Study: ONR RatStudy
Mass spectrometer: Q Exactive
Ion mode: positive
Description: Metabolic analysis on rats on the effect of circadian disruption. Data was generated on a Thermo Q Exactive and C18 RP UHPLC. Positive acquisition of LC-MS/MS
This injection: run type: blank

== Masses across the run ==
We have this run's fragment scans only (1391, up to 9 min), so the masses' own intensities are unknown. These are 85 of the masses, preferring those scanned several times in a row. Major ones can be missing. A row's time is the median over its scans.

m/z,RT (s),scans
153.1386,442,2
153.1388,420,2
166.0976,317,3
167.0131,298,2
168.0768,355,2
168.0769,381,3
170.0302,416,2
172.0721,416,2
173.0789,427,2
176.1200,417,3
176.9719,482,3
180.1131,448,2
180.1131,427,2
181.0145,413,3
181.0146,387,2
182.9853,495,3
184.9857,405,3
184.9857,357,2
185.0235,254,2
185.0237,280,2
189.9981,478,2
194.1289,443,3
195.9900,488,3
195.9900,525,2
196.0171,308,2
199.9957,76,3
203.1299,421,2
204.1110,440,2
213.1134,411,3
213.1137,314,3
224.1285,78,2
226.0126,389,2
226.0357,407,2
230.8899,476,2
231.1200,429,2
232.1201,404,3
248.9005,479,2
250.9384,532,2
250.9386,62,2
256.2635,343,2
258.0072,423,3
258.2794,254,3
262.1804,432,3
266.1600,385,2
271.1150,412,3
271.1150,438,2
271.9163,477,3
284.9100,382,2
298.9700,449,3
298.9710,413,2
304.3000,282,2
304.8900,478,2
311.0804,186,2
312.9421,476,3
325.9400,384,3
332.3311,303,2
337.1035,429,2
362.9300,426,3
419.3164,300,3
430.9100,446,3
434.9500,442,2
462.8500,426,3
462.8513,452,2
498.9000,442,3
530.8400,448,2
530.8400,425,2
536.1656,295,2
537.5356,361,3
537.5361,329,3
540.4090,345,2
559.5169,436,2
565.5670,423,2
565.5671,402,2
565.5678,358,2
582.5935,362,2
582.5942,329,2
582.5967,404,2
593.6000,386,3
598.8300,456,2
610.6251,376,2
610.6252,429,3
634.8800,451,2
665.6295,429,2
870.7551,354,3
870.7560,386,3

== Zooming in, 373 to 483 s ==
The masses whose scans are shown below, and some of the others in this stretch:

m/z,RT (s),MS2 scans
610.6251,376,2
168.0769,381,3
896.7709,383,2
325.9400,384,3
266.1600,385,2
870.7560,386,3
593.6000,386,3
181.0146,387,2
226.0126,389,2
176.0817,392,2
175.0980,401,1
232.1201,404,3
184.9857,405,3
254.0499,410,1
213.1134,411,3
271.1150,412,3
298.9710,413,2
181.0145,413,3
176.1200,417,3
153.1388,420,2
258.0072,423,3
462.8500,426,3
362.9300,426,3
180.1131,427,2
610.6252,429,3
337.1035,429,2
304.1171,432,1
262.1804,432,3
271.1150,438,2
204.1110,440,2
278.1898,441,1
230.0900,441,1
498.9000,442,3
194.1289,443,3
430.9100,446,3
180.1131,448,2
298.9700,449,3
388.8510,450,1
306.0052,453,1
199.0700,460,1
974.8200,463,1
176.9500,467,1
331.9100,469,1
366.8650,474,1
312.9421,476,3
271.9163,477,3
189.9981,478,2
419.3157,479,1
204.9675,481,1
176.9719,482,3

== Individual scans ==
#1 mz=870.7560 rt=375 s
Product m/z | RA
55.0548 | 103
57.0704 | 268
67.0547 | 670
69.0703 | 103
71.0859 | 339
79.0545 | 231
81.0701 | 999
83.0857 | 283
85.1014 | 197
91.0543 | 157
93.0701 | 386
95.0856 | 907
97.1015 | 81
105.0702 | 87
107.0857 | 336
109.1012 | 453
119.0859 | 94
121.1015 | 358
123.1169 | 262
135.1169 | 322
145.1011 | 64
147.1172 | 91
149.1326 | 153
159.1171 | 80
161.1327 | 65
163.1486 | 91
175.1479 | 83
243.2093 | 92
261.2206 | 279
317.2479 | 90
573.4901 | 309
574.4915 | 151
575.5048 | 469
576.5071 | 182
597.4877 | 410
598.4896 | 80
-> triacylglycerol; TG 52:5; C55H96O6; [M+NH4]+.
Peak assignments:
597.4877 C39H65O4+
575.5048 C37H67O4+
573.4901 C37H65O4+
317.2479 C21H33O2+
261.2206 C18H29O+
175.1479 C13H19+
163.1486 C12H19+
161.1327 C12H17+
159.1171 C12H15+
149.1326 C11H17+
147.1172 C11H15+
145.1011 C11H13+
135.1169 C10H15+
123.1169 C9H15+
121.1015 C9H13+
119.0859 C9H11+
109.1012 C8H13+
107.0857 C8H11+
105.0702 C8H9+
97.1015 C7H13+
95.0856 C7H11+
93.0701 C7H9+
91.0543 C7H7+
85.1014 C6H13+
83.0857 C6H11+
81.0701 C6H9+
79.0545 C6H7+
71.0859 C5H11+
69.0703 C5H9+
67.0547 C5H7+
57.0704 C4H9+
55.0548 C4H7+

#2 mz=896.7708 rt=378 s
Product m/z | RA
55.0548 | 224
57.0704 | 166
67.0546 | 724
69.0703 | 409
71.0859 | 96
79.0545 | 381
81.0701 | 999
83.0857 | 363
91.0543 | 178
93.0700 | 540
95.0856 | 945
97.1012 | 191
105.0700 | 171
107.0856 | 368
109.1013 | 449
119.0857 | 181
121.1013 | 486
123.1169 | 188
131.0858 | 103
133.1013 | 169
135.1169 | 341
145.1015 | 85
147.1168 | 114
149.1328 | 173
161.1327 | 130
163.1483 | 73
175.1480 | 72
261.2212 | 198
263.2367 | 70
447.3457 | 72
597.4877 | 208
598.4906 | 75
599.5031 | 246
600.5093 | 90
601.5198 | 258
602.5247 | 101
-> [M+NH4]+ of TG 54:6, C57H98O6 (rule-based lipid annotation).
Peak assignments:
601.5198 C39H69O4+
599.5031 C39H67O4+
597.4877 C39H65O4+
447.3457 C28H47O4+
263.2367 C18H31O+
261.2212 C18H29O+
175.1480 C13H19+
163.1483 C12H19+
161.1327 C12H17+
149.1328 C11H17+
147.1168 C11H15+
145.1015 C11H13+
135.1169 C10H15+
133.1013 C10H13+
131.0858 C10H11+
123.1169 C9H15+
121.1013 C9H13+
119.0857 C9H11+
109.1013 C8H13+
107.0856 C8H11+
105.0700 C8H9+
97.1012 C7H13+
95.0856 C7H11+
93.0700 C7H9+
91.0543 C7H7+
83.0857 C6H11+
81.0701 C6H9+
79.0545 C6H7+
71.0859 C5H11+
69.0703 C5H9+
67.0546 C5H7+
57.0704 C4H9+
55.0548 C4H7+

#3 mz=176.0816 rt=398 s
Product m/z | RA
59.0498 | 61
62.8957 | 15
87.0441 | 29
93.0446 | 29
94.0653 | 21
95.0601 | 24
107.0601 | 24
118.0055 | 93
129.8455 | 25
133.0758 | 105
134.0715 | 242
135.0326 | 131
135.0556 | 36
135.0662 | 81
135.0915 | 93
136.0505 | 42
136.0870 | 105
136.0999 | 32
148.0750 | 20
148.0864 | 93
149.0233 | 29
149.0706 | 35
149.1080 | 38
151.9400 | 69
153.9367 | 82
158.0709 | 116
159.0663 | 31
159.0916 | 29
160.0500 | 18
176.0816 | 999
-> Ion formula C9H10N3O+; adduct and structure open.
Peak assignments:
176.0816 C9H10N3O+ (precursor)
160.0500 C8H6N3O+ loss of CH4
158.0709 C9H8N3+ loss of H2O
149.0706 C8H9N2O+ loss of HCN
148.0864 C8H10N3+ loss of CO
136.0505 C6H6N3O+ loss of C3H4
135.0556 C7H7N2O+ loss of C2H3N
134.0715 C7H8N3+ loss of C2H2O
133.0758 C8H9N2+ loss of HNCO
107.0601 C6H7N2+ loss of C3H3NO
95.0601 C5H7N2+ loss of C4H3NO
94.0653 C6H8N+ loss of C3H2N2O
93.0446 C5H5N2+ loss of C4H5NO
59.0498 C3H7O+

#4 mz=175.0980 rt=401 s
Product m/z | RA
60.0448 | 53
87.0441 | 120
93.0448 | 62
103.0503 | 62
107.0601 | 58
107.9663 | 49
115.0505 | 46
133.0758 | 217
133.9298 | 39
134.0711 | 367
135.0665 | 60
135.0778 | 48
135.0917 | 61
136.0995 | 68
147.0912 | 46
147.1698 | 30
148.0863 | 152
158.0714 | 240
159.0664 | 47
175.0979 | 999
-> Ion formula C9H11N4+; adduct and structure open.
Peak assignments:
175.0979 C9H11N4+ (precursor)
159.0664 C8H7N4+ loss of CH4
158.0714 C9H8N3+ loss of NH3
148.0863 C8H10N3+ loss of HCN
135.0917 C8H11N2+ loss of CN2
135.0665 C6H7N4+ loss of C3H4
134.0711 C7H8N3+ loss of C2H3N
133.0758 C8H9N2+ loss of CH2N2
107.0601 C6H7N2+ loss of C3H4N2
93.0448 C5H5N2+ loss of C4H6N2

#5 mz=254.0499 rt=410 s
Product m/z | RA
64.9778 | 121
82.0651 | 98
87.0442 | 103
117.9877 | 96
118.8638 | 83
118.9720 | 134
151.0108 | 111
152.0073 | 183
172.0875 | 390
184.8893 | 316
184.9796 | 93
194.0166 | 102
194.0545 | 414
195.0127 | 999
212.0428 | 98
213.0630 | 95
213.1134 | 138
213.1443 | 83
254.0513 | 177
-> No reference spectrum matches. No confident formula. By mass alone: 87.0442 C4H7O2+, 82.0651 C5H8N+.

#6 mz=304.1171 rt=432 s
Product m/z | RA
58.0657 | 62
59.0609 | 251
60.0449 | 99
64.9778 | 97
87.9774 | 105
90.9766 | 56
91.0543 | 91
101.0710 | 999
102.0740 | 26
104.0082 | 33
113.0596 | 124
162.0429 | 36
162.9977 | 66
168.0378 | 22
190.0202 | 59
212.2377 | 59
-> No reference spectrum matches. No confident formula. By mass alone: 101.0710 C4H9N2O+, 91.0543 C7H7+, 60.0449 C2H6NO+, 59.0609 C2H7N2+, 58.0657 C3H8N+.

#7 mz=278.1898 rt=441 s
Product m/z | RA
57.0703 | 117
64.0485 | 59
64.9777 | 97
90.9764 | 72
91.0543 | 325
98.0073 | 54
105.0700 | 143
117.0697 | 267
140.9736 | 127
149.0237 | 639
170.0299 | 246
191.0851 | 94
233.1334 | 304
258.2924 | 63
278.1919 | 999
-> Best ion formula, uncertain: C20H24N+.
Possible structures for C20H23N [M+H]+ (probability):
Amitriptyline, CN(C)CCC=C1c2ccccc2CCc2ccccc21, p=12%
something else, p=88%
Peak assignments:
278.1919 C20H24N+ (precursor)
233.1334 C18H17+ loss of C2H7N
191.0851 C15H11+ loss of C5H13N
117.0697 C9H9+
105.0700 C8H9+
91.0543 C7H7+
57.0703 C4H9+

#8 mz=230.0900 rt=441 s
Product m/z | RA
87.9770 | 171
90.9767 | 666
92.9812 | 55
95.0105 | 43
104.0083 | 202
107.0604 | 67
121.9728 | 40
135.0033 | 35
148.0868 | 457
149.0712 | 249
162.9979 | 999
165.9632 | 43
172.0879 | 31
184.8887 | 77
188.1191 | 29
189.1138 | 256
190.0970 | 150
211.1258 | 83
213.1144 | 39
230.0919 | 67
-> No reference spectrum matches. No confident formula. By mass alone: 148.0868 C8H10N3+, 107.0604 C6H7N2+.

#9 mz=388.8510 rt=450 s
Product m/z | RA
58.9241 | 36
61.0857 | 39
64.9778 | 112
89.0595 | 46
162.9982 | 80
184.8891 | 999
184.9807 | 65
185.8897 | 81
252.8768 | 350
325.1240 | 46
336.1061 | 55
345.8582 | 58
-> Likely inorganic or metal-containing ion.

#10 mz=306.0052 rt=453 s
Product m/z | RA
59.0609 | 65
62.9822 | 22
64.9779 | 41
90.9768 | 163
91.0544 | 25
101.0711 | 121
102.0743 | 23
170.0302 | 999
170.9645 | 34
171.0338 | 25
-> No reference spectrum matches. No confident formula. By mass alone: 101.0711 C4H9N2O+, 59.0609 C2H7N2+.

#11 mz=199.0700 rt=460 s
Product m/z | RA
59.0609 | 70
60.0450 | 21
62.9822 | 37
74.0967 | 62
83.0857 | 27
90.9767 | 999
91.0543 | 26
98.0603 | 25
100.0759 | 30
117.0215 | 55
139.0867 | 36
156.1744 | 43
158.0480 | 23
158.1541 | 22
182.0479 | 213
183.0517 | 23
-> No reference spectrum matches. No confident formula. By mass alone: 74.0967 C4H12N+, 59.0609 C2H7N2+.

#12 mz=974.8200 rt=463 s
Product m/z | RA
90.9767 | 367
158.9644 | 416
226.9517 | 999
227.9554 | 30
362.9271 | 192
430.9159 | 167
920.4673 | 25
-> Likely salt cluster ion.

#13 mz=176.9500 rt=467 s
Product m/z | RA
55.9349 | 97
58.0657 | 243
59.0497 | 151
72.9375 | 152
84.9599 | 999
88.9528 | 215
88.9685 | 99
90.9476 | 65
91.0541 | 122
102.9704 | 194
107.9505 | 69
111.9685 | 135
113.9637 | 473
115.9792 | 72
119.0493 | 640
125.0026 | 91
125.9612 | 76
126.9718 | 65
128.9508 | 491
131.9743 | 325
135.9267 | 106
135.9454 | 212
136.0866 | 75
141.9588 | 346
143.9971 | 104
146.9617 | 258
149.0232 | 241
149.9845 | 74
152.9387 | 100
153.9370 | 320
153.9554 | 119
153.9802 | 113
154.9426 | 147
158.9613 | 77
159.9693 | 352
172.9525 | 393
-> Likely inorganic or metal-containing ion.

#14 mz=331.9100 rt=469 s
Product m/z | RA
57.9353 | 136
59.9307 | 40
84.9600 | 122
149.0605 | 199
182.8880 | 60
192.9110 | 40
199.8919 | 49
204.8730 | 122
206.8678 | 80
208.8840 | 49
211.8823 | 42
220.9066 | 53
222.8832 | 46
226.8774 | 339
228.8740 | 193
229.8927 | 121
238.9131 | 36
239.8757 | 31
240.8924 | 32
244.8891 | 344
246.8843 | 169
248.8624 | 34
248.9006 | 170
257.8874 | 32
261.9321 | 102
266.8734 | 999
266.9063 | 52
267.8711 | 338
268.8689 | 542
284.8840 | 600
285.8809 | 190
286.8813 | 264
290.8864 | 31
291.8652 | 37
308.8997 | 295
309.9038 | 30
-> Likely inorganic or metal-containing ion.

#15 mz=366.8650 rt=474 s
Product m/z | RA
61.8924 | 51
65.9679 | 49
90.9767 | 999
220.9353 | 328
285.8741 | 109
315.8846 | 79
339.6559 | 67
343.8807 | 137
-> Likely inorganic or metal-containing ion.

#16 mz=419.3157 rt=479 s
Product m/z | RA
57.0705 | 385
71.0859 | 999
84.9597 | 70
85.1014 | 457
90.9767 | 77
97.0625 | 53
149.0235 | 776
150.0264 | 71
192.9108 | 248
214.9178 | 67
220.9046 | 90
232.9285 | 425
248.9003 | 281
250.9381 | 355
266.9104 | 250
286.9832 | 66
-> Likely formula C26H42O4 ([M+H]+, ion C26H43O4+). Class: Benzene and substituted derivatives.
Peak assignments:
149.0235 C8H5O3+
85.1014 C6H13+
71.0859 C5H11+
57.0705 C4H9+

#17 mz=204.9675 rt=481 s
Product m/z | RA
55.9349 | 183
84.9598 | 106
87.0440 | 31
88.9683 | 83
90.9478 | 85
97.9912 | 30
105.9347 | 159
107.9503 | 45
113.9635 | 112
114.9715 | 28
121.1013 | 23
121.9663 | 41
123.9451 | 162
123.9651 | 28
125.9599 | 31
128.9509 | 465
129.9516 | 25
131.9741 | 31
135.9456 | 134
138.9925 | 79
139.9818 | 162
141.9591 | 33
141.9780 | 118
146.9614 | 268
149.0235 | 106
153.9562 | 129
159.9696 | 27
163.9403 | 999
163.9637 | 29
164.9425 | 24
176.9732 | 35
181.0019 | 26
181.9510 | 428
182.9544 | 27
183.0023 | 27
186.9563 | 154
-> Likely inorganic or metal-containing ion.

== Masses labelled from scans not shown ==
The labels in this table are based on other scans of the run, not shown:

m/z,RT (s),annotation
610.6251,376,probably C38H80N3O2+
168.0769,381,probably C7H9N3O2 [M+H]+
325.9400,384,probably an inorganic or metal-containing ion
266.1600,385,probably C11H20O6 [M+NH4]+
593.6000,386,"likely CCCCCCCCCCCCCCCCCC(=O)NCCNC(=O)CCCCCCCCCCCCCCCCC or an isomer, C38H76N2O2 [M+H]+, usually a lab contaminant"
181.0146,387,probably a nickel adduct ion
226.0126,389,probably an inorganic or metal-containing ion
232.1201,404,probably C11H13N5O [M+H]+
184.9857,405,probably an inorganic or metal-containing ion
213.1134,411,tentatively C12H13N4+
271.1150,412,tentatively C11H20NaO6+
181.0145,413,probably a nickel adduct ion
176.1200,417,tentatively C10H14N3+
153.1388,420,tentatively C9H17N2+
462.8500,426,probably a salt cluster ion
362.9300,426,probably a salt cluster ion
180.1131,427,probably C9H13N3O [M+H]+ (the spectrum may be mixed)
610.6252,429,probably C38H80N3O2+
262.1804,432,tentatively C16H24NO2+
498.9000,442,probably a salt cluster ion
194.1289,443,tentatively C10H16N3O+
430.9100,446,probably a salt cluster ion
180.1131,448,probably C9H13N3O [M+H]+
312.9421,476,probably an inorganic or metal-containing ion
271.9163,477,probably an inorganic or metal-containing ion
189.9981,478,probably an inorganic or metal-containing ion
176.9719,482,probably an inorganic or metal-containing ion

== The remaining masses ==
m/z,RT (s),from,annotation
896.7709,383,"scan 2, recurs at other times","TG 54:6, C57H98O6 [M+NH4]+ (perhaps background, or a peak's tail)"
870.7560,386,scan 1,"TG 52:5, C55H96O6 [M+NH4]+"
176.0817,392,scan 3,C9H10N3O+
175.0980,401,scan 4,C9H11N4+
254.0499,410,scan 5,no label
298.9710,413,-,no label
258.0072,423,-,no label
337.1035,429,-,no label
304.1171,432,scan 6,no label
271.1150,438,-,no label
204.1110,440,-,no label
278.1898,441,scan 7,tentatively C20H24N+
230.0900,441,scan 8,no label
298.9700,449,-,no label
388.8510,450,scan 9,probably an inorganic or metal-containing ion
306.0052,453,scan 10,no label
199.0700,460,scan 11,no label
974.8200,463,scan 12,probably a salt cluster ion
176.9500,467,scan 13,probably an inorganic or metal-containing ion
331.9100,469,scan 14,probably an inorganic or metal-containing ion
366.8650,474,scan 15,probably an inorganic or metal-containing ion
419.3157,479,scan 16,probably C26H42O4 [M+H]+
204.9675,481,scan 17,probably an inorganic or metal-containing ion